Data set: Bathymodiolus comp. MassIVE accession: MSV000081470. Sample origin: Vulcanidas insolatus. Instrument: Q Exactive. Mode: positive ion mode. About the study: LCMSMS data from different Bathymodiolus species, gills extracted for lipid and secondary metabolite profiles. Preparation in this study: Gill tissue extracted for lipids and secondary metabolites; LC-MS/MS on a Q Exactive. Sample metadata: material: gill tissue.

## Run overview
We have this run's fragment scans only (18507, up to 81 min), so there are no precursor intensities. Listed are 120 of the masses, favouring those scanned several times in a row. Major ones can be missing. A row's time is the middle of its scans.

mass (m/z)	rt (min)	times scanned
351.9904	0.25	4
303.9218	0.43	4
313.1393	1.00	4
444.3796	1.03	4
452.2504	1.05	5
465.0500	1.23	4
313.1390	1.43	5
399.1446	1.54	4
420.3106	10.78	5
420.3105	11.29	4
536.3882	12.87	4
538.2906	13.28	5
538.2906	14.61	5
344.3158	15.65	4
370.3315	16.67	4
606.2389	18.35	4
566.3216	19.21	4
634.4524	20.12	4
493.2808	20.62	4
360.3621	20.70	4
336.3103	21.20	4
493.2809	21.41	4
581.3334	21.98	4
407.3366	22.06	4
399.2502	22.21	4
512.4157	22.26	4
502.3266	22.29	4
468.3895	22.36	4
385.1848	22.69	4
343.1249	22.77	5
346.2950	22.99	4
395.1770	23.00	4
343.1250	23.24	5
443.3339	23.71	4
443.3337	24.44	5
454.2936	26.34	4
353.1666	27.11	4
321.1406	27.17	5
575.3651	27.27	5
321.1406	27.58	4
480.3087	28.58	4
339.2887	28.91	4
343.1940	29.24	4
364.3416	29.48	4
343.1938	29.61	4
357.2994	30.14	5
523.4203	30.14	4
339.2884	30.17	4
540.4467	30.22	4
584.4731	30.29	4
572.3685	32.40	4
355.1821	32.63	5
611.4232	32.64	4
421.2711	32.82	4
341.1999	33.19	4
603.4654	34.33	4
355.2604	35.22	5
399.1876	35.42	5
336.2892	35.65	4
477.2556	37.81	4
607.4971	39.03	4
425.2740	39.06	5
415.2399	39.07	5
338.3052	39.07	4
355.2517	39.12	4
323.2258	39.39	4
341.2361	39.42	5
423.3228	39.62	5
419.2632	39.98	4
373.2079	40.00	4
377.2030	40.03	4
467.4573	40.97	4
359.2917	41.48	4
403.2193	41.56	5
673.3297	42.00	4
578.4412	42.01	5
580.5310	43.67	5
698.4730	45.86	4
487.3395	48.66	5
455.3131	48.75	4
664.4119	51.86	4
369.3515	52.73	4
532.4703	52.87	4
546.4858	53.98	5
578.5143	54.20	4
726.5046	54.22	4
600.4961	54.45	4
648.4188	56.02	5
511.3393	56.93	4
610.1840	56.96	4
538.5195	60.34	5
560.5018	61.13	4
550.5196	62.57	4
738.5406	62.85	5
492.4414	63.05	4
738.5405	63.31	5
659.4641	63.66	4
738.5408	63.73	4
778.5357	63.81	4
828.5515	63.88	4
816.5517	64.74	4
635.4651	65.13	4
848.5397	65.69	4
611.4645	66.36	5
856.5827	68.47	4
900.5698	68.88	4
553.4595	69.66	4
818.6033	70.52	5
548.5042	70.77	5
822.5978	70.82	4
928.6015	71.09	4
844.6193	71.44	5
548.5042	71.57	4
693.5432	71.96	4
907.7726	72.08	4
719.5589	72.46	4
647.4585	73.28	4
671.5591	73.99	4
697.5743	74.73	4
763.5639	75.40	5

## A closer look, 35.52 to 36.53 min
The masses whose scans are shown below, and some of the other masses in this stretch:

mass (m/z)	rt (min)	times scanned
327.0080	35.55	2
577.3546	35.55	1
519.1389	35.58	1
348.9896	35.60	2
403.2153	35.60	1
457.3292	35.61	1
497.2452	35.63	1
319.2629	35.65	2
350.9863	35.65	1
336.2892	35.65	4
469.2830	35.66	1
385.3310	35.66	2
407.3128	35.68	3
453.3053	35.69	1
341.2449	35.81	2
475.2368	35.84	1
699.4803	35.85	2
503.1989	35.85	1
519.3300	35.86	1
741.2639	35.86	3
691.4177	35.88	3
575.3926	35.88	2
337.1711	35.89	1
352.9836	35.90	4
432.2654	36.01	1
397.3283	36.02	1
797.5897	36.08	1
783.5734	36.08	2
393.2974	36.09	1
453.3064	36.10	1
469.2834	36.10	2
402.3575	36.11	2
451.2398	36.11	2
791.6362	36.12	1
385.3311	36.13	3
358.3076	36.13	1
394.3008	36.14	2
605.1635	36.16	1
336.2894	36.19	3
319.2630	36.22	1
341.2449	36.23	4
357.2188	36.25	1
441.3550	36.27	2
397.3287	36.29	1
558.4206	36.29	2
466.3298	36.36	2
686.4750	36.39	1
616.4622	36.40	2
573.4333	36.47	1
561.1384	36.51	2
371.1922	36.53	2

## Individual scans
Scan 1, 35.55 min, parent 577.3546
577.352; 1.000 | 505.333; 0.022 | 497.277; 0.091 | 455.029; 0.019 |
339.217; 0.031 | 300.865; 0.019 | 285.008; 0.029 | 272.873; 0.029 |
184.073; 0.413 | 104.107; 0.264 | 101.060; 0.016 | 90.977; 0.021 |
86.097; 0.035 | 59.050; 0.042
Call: Fragments with one fitting formula: 104.107 C5H14NO+, 86.097 C5H12N+, 59.050 C3H7O+. Possible markers: 104.107 (choline).

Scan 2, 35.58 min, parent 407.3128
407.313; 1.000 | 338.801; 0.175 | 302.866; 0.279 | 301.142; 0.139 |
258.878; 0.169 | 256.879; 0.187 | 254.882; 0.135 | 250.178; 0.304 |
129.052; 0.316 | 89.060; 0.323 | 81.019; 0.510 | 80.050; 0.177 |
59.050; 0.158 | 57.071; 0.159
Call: Probably MG 20:1, C23H44O4, as [M+Na]+. Another ion of the same compound would help confirm this.
Assigned peaks: 57.071 C4H9+; 59.050 C3H7O+; 129.052 C4H10NaO3+; 407.313 C23H44NaO4+ (precursor)

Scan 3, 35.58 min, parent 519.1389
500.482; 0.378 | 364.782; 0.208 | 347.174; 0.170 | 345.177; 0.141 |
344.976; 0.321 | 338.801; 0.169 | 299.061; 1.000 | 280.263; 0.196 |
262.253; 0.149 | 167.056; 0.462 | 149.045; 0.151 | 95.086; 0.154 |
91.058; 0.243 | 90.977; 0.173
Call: Reads as metal adduct ion.

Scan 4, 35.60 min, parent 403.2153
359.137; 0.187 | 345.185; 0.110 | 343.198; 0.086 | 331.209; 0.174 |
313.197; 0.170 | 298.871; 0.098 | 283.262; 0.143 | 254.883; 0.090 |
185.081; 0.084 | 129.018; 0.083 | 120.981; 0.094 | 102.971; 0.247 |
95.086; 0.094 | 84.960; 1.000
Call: Fragments with one fitting formula: 95.086 C7H11+.

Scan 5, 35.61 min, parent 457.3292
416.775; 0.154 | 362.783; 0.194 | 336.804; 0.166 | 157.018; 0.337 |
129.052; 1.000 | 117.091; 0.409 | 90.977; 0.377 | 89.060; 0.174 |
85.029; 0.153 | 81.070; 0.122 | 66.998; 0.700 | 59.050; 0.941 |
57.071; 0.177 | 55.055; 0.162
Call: Fragments with one fitting formula: 117.091 C6H13O2+, 89.060 C4H9O2+, 85.029 C4H5O2+, 81.070 C6H9+, 57.071 C4H9+. Possible markers: 89.060 (polyethylene glycol unit).

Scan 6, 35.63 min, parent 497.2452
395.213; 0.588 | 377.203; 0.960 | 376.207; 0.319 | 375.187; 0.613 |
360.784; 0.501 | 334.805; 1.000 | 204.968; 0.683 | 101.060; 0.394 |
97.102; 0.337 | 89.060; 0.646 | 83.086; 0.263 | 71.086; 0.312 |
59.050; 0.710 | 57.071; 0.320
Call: Fragments with one fitting formula: 101.060 C5H9O2+, 97.102 C7H13+, 89.060 C4H9O2+, 83.086 C6H11+, 71.086 C5H11+, 59.050 C3H7O+. Possible markers: 89.060 (polyethylene glycol unit).

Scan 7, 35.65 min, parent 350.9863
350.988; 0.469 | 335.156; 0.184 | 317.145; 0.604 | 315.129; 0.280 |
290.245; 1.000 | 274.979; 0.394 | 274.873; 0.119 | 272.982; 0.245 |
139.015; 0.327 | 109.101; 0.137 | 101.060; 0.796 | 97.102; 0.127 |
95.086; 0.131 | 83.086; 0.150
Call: Fragments with one fitting formula: 109.101 C8H13+, 101.060 C5H9O2+, 97.102 C7H13+, 95.086 C7H11+, 83.086 C6H11+.

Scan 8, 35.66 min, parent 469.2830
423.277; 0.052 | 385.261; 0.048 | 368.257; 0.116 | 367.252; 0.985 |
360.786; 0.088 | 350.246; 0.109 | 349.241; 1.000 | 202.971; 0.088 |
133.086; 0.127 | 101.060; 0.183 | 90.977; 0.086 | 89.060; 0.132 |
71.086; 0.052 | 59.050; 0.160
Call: Fragments with one fitting formula: 101.060 C5H9O2+, 89.060 C4H9O2+, 71.086 C5H11+, 59.050 C3H7O+. Tentative formulas, best first: C22H45O8S+, score 0.21.

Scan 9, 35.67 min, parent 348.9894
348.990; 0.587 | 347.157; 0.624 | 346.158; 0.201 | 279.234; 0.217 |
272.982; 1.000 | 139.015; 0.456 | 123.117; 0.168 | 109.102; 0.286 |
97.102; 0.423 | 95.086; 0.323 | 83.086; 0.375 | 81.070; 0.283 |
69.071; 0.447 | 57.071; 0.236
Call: Tentative composition C9H18Cl3NaO4P+.

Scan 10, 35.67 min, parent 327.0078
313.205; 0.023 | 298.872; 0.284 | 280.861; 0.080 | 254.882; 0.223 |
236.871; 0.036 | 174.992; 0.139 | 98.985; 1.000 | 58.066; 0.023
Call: Tentative composition C9H19Cl3O4P+.

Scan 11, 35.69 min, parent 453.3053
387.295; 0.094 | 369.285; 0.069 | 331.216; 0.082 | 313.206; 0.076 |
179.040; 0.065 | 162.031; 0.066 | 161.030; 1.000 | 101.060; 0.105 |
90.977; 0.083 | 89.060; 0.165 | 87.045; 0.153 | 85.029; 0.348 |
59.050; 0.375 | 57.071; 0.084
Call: Fragments with one fitting formula: 101.060 C5H9O2+, 89.060 C4H9O2+, 87.045 C4H7O2+, 85.029 C4H5O2+, 57.071 C4H9+. Possible markers: 89.060 (polyethylene glycol unit).

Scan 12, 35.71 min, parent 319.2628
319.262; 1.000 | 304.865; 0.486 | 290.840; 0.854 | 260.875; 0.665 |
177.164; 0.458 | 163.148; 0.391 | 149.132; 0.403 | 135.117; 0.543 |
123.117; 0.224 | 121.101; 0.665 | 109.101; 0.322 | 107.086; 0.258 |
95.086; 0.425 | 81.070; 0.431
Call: Composition C21H35O2+; not identified further.
Assigned peaks: 81.070 C6H9+; 95.086 C7H11+; 107.086 C8H11+; 109.101 C8H13+; 121.101 C9H13+; 123.117 C9H15+; 135.117 C10H15+; 149.132 C11H17+; 163.148 C12H19+; 177.164 C13H21+; 319.262 C21H35O2+ (precursor)

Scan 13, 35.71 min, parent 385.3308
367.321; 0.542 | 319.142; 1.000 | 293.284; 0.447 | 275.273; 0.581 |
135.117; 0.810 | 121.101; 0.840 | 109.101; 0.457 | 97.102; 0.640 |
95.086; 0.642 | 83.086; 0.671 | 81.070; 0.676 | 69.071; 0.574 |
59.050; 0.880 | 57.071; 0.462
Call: Composition C23H45O4+; not identified further.
Assigned peaks: 57.071 C4H9+; 59.050 C3H7O+; 69.071 C5H9+; 81.070 C6H9+; 83.086 C6H11+; 95.086 C7H11+; 97.102 C7H13+; 109.101 C8H13+; 121.101 C9H13+; 135.117 C10H15+; 293.284 C20H37O+; 367.321 C23H43O3+

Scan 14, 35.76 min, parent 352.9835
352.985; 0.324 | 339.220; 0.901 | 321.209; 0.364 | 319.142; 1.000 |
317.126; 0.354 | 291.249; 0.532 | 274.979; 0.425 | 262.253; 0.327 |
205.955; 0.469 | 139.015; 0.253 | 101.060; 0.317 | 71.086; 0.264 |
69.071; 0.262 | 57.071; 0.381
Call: Fragments with one fitting formula: 101.060 C5H9O2+, 71.086 C5H11+, 69.071 C5H9+.

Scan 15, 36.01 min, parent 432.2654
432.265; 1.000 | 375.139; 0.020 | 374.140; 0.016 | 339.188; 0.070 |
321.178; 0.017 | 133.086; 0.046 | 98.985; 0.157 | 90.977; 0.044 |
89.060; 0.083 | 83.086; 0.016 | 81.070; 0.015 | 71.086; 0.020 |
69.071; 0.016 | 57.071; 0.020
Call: Fragments with one fitting formula: 89.060 C4H9O2+, 83.086 C6H11+, 81.070 C6H9+, 71.086 C5H11+, 69.071 C5H9+, 57.071 C4H9+. Possible markers: 89.060 (polyethylene glycol unit).

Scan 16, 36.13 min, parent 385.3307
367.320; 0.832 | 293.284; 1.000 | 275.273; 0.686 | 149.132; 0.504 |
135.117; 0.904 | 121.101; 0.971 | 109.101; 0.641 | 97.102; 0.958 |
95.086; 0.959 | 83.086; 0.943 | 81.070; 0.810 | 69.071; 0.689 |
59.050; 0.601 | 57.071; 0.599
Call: Composition C23H45O4+; not identified further.
Assigned peaks: 57.071 C4H9+; 59.050 C3H7O+; 69.071 C5H9+; 81.070 C6H9+; 83.086 C6H11+; 95.086 C7H11+; 97.102 C7H13+; 109.101 C8H13+; 121.101 C9H13+; 135.117 C10H15+; 149.132 C11H17+

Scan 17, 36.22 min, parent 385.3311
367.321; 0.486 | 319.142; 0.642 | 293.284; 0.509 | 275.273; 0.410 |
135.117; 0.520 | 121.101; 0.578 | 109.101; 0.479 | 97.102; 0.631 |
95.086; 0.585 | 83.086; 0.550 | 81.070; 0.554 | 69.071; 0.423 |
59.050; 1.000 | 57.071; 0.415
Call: Lipid MG 20:1 (C23H44O4, [M+H]+); chains and positions are not fixed.
Assigned peaks: 57.071 C4H9+; 59.050 C3H7O+; 69.071 C5H9+; 81.070 C6H9+; 83.086 C6H11+; 95.086 C7H11+; 97.102 C7H13+; 109.101 C8H13+; 121.101 C9H13+; 135.117 C10H15+; 275.273 C20H35+

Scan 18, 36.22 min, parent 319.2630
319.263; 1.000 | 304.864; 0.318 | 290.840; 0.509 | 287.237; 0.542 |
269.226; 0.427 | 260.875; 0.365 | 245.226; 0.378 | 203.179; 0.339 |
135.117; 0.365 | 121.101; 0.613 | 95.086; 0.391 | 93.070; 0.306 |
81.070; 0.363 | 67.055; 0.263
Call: Tentatively the lipid FA 20:4 methyl ester (C21H34O2, [M+H]+).
Assigned peaks: 67.055 C5H7+; 81.070 C6H9+; 93.070 C7H9+; 95.086 C7H11+; 121.101 C9H13+; 135.117 C10H15+; 203.179 C15H23+; 245.226 C18H29+; 269.226 C20H29+; 319.263 C21H35O2+ (precursor)

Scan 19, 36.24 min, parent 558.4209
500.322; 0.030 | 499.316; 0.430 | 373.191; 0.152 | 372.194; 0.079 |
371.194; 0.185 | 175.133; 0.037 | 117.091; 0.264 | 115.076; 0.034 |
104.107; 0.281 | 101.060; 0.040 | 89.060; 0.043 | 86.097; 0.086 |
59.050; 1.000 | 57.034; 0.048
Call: Composition C27H60NO10+; not identified further. Class: Organooxygen compounds.
Assigned peaks: 57.034 C3H5O+; 59.050 C3H7O+; 89.060 C4H9O2+; 117.091 C6H13O2+

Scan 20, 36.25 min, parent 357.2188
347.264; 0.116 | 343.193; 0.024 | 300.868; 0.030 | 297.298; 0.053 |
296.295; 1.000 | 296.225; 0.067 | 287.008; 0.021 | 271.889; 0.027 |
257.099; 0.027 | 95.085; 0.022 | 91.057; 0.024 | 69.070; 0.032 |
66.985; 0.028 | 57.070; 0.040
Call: Elutes with scan 18, and the two masses fit one molecule, C21H34O2, as [M+H]+ there and [M+K]+ here. The ion is then C21H34KO2+.

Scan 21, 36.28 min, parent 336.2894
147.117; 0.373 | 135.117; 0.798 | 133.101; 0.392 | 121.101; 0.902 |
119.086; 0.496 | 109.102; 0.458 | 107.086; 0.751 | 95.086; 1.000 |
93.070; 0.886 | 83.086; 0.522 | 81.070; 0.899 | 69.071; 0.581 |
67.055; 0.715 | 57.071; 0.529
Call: Elutes with scan 18, and together they fit one molecule, C21H34O2, as [M+H]+ there and [M+NH4]+ here. The ion is then C21H38NO2+.
Assigned peaks: 57.071 C4H9+; 67.055 C5H7+; 69.071 C5H9+; 81.070 C6H9+; 83.086 C6H11+; 93.070 C7H9+; 95.086 C7H11+; 107.086 C8H11+; 109.102 C8H13+; 119.086 C9H11+; 121.101 C9H13+; 133.101 C10H13+; 135.117 C10H15+; 147.117 C11H15+

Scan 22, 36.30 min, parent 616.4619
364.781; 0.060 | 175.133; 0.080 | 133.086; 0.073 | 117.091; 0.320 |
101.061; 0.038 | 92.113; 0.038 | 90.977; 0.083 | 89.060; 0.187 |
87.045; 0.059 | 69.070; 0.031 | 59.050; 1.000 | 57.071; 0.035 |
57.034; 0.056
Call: [M+NH4]+ of C30H62O11: PPG (10), CC(O)COC(C)COC(C)COC(C)COC(C)COC(C)COC(C)COC(C)COC(C)COC(C)CO, or an isomer much like it.
Assigned peaks: 57.034 C3H5O+; 59.050 C3H7O+; 87.045 C4H7O2+; 89.060 C4H9O2+; 117.091 C6H13O2+; 133.086 C6H13O3+; 175.133 C9H19O3+
Candidates for C30H62O11 [M+NH4]+, with the chance of each: PPG (10), CC(O)COC(C)COC(C)COC(C)COC(C)COC(C)COC(C)COC(C)COC(C)COC(C)CO: 39%; CC(O)COC(C)COC(C)COC(C)COC(C)COCC(C)OCC(C)OCC(C)OCC(C)OCC(C)O: 6%; something else: 55%

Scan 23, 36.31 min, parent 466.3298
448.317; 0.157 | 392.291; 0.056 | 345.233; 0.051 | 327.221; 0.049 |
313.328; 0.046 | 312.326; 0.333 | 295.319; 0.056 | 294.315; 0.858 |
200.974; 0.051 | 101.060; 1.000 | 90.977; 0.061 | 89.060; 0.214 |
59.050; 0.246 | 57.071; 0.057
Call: Composition C23H49NO6P+; not identified further. Class: Glycerophospholipids.
Assigned peaks: 57.071 C4H9+; 59.050 C3H7O+; 101.060 C5H9O2+

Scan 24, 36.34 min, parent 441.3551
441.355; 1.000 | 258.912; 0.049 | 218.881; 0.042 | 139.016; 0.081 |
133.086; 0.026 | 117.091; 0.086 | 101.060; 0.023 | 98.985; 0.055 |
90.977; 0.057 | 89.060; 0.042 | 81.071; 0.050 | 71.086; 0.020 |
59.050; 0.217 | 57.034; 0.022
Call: Likely formula C24H50O5 ([M+Na]+, ion C24H50NaO5+). Another ion of the same compound would help confirm this.
Assigned peaks: 57.034 C3H5O+; 59.050 C3H7O+; 71.086 C5H11+; 81.071 C6H9+; 101.060 C5H9O2+; 117.091 C6H13O2+; 441.355 C24H50NaO5+ (precursor)

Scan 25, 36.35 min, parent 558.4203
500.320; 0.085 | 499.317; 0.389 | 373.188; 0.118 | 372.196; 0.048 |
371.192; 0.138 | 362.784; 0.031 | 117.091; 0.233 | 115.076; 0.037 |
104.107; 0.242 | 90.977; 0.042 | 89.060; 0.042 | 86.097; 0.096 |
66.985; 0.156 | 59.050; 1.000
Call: Composition C27H60NO10+; not identified further.
Assigned peaks: 59.050 C3H7O+; 89.060 C4H9O2+; 117.091 C6H13O2+

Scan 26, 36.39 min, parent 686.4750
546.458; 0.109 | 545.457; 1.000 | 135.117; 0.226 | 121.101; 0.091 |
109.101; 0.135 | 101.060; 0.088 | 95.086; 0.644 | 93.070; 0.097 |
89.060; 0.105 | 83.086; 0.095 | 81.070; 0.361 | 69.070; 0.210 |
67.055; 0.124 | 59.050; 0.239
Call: phosphatidylethanolamine; PE 32:3; C37H68NO8P; [M+H]+. Only the total of carbons and double bonds is known.
Assigned peaks: 59.050 C3H7O+; 67.055 C5H7+; 69.070 C5H9+; 81.070 C6H9+; 83.086 C6H11+; 93.070 C7H9+; 95.086 C7H11+; 101.060 C5H9O2+; 109.101 C8H13+; 121.101 C9H13+; 135.117 C10H15+; 545.457 C35H61O4+

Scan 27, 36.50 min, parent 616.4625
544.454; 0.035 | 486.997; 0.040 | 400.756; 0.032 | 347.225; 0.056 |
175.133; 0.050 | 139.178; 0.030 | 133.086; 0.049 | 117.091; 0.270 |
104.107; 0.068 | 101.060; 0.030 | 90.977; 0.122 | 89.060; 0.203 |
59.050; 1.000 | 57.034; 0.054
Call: [M+NH4]+ of C30H62O11: PPG (10), CC(O)COC(C)COC(C)COC(C)COC(C)COC(C)COC(C)COC(C)COC(C)COC(C)CO, or an isomer much like it.
Assigned peaks: 57.034 C3H5O+; 59.050 C3H7O+; 89.060 C4H9O2+; 117.091 C6H13O2+; 133.086 C6H13O3+; 175.133 C9H19O3+
Candidates for C30H62O11 [M+NH4]+, with the chance of each: PPG (10), CC(O)COC(C)COC(C)COC(C)COC(C)COC(C)COC(C)COC(C)COC(C)COC(C)CO: 29%; something else: 71%

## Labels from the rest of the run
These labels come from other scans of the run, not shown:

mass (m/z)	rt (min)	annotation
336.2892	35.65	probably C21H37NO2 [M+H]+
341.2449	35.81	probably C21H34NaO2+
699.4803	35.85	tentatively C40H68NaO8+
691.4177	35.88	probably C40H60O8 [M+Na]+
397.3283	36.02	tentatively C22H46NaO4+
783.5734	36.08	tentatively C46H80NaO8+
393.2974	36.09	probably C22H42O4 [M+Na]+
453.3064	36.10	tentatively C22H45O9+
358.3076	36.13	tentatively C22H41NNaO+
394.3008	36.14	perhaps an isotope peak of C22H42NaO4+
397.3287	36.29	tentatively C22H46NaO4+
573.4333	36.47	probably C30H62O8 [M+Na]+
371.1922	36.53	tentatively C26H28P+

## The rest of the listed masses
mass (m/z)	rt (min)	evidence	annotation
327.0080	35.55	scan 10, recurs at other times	tentatively C9H19Cl3O4P+ (perhaps background, or a peak's tail)
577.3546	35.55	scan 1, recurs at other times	unknown (perhaps background, or a peak's tail)
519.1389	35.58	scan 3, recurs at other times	probably a metal adduct ion (perhaps background, or a peak's tail)
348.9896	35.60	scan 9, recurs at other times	tentatively C9H18Cl3NaO4P+ (perhaps background, or a peak's tail)
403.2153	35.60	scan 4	unknown
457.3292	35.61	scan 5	unknown
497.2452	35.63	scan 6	unknown
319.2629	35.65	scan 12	C21H35O2+
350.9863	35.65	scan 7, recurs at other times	unknown (perhaps background, or a peak's tail)
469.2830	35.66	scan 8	unknown
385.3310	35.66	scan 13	C23H45O4+
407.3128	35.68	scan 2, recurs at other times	likely MG 20:1, C23H44O4 [M+Na]+ (perhaps background, or a peak's tail)
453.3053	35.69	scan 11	unknown
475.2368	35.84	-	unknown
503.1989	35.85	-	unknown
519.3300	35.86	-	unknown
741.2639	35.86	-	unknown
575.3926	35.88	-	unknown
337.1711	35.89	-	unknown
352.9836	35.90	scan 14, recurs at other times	unknown (perhaps background, or a peak's tail)
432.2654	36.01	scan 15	unknown
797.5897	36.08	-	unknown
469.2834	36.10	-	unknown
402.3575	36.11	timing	probably [M+NH4]+ of the molecule that gives 385.3311 (MG 20:1)
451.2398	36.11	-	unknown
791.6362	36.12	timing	probably [2M+Na]+ of the molecule that gives 385.3311 (MG 20:1)
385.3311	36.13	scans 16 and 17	MG 20:1, C23H44O4 [M+H]+
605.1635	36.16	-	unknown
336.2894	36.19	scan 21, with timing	probably [M+NH4]+ of the molecule that gives 319.2630 (tentatively FA 20:4 methyl ester)
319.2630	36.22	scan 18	tentatively FA 20:4 methyl ester, C21H34O2 [M+H]+
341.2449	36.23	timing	probably [M+Na]+ of the molecule that gives 319.2630 (tentatively FA 20:4 methyl ester)
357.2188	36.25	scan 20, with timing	probably [M+K]+ of the molecule that gives 319.2630 (tentatively FA 20:4 methyl ester)
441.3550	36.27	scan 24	probably C24H50O5 [M+Na]+
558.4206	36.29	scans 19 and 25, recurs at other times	C27H60NO10+ (perhaps background, or a peak's tail)
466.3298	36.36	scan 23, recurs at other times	C23H49NO6P+ (perhaps background, or a peak's tail)
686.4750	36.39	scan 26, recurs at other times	PE 32:3, C37H68NO8P [M+H]+ (perhaps background, or a peak's tail)
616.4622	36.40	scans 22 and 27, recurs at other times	PPG (10) or an isomer, C30H62O11 [M+NH4]+, usually a lab contaminant (perhaps background, or a peak's tail)
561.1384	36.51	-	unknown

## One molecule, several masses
- At 36.13 min, 3 masses probably come from one molecule, MG 20:1 (C23H44O4): 385.3311 [M+H]+, 402.3575 [M+NH4]+ and 791.6362 [2M+Na]+.
- At 36.22 min, 4 masses probably come from one molecule, tentatively FA 20:4 methyl ester (C21H34O2): 319.2630 [M+H]+, 341.2449 [M+Na]+, 336.2894 [M+NH4]+ and 357.2188 [M+K]+.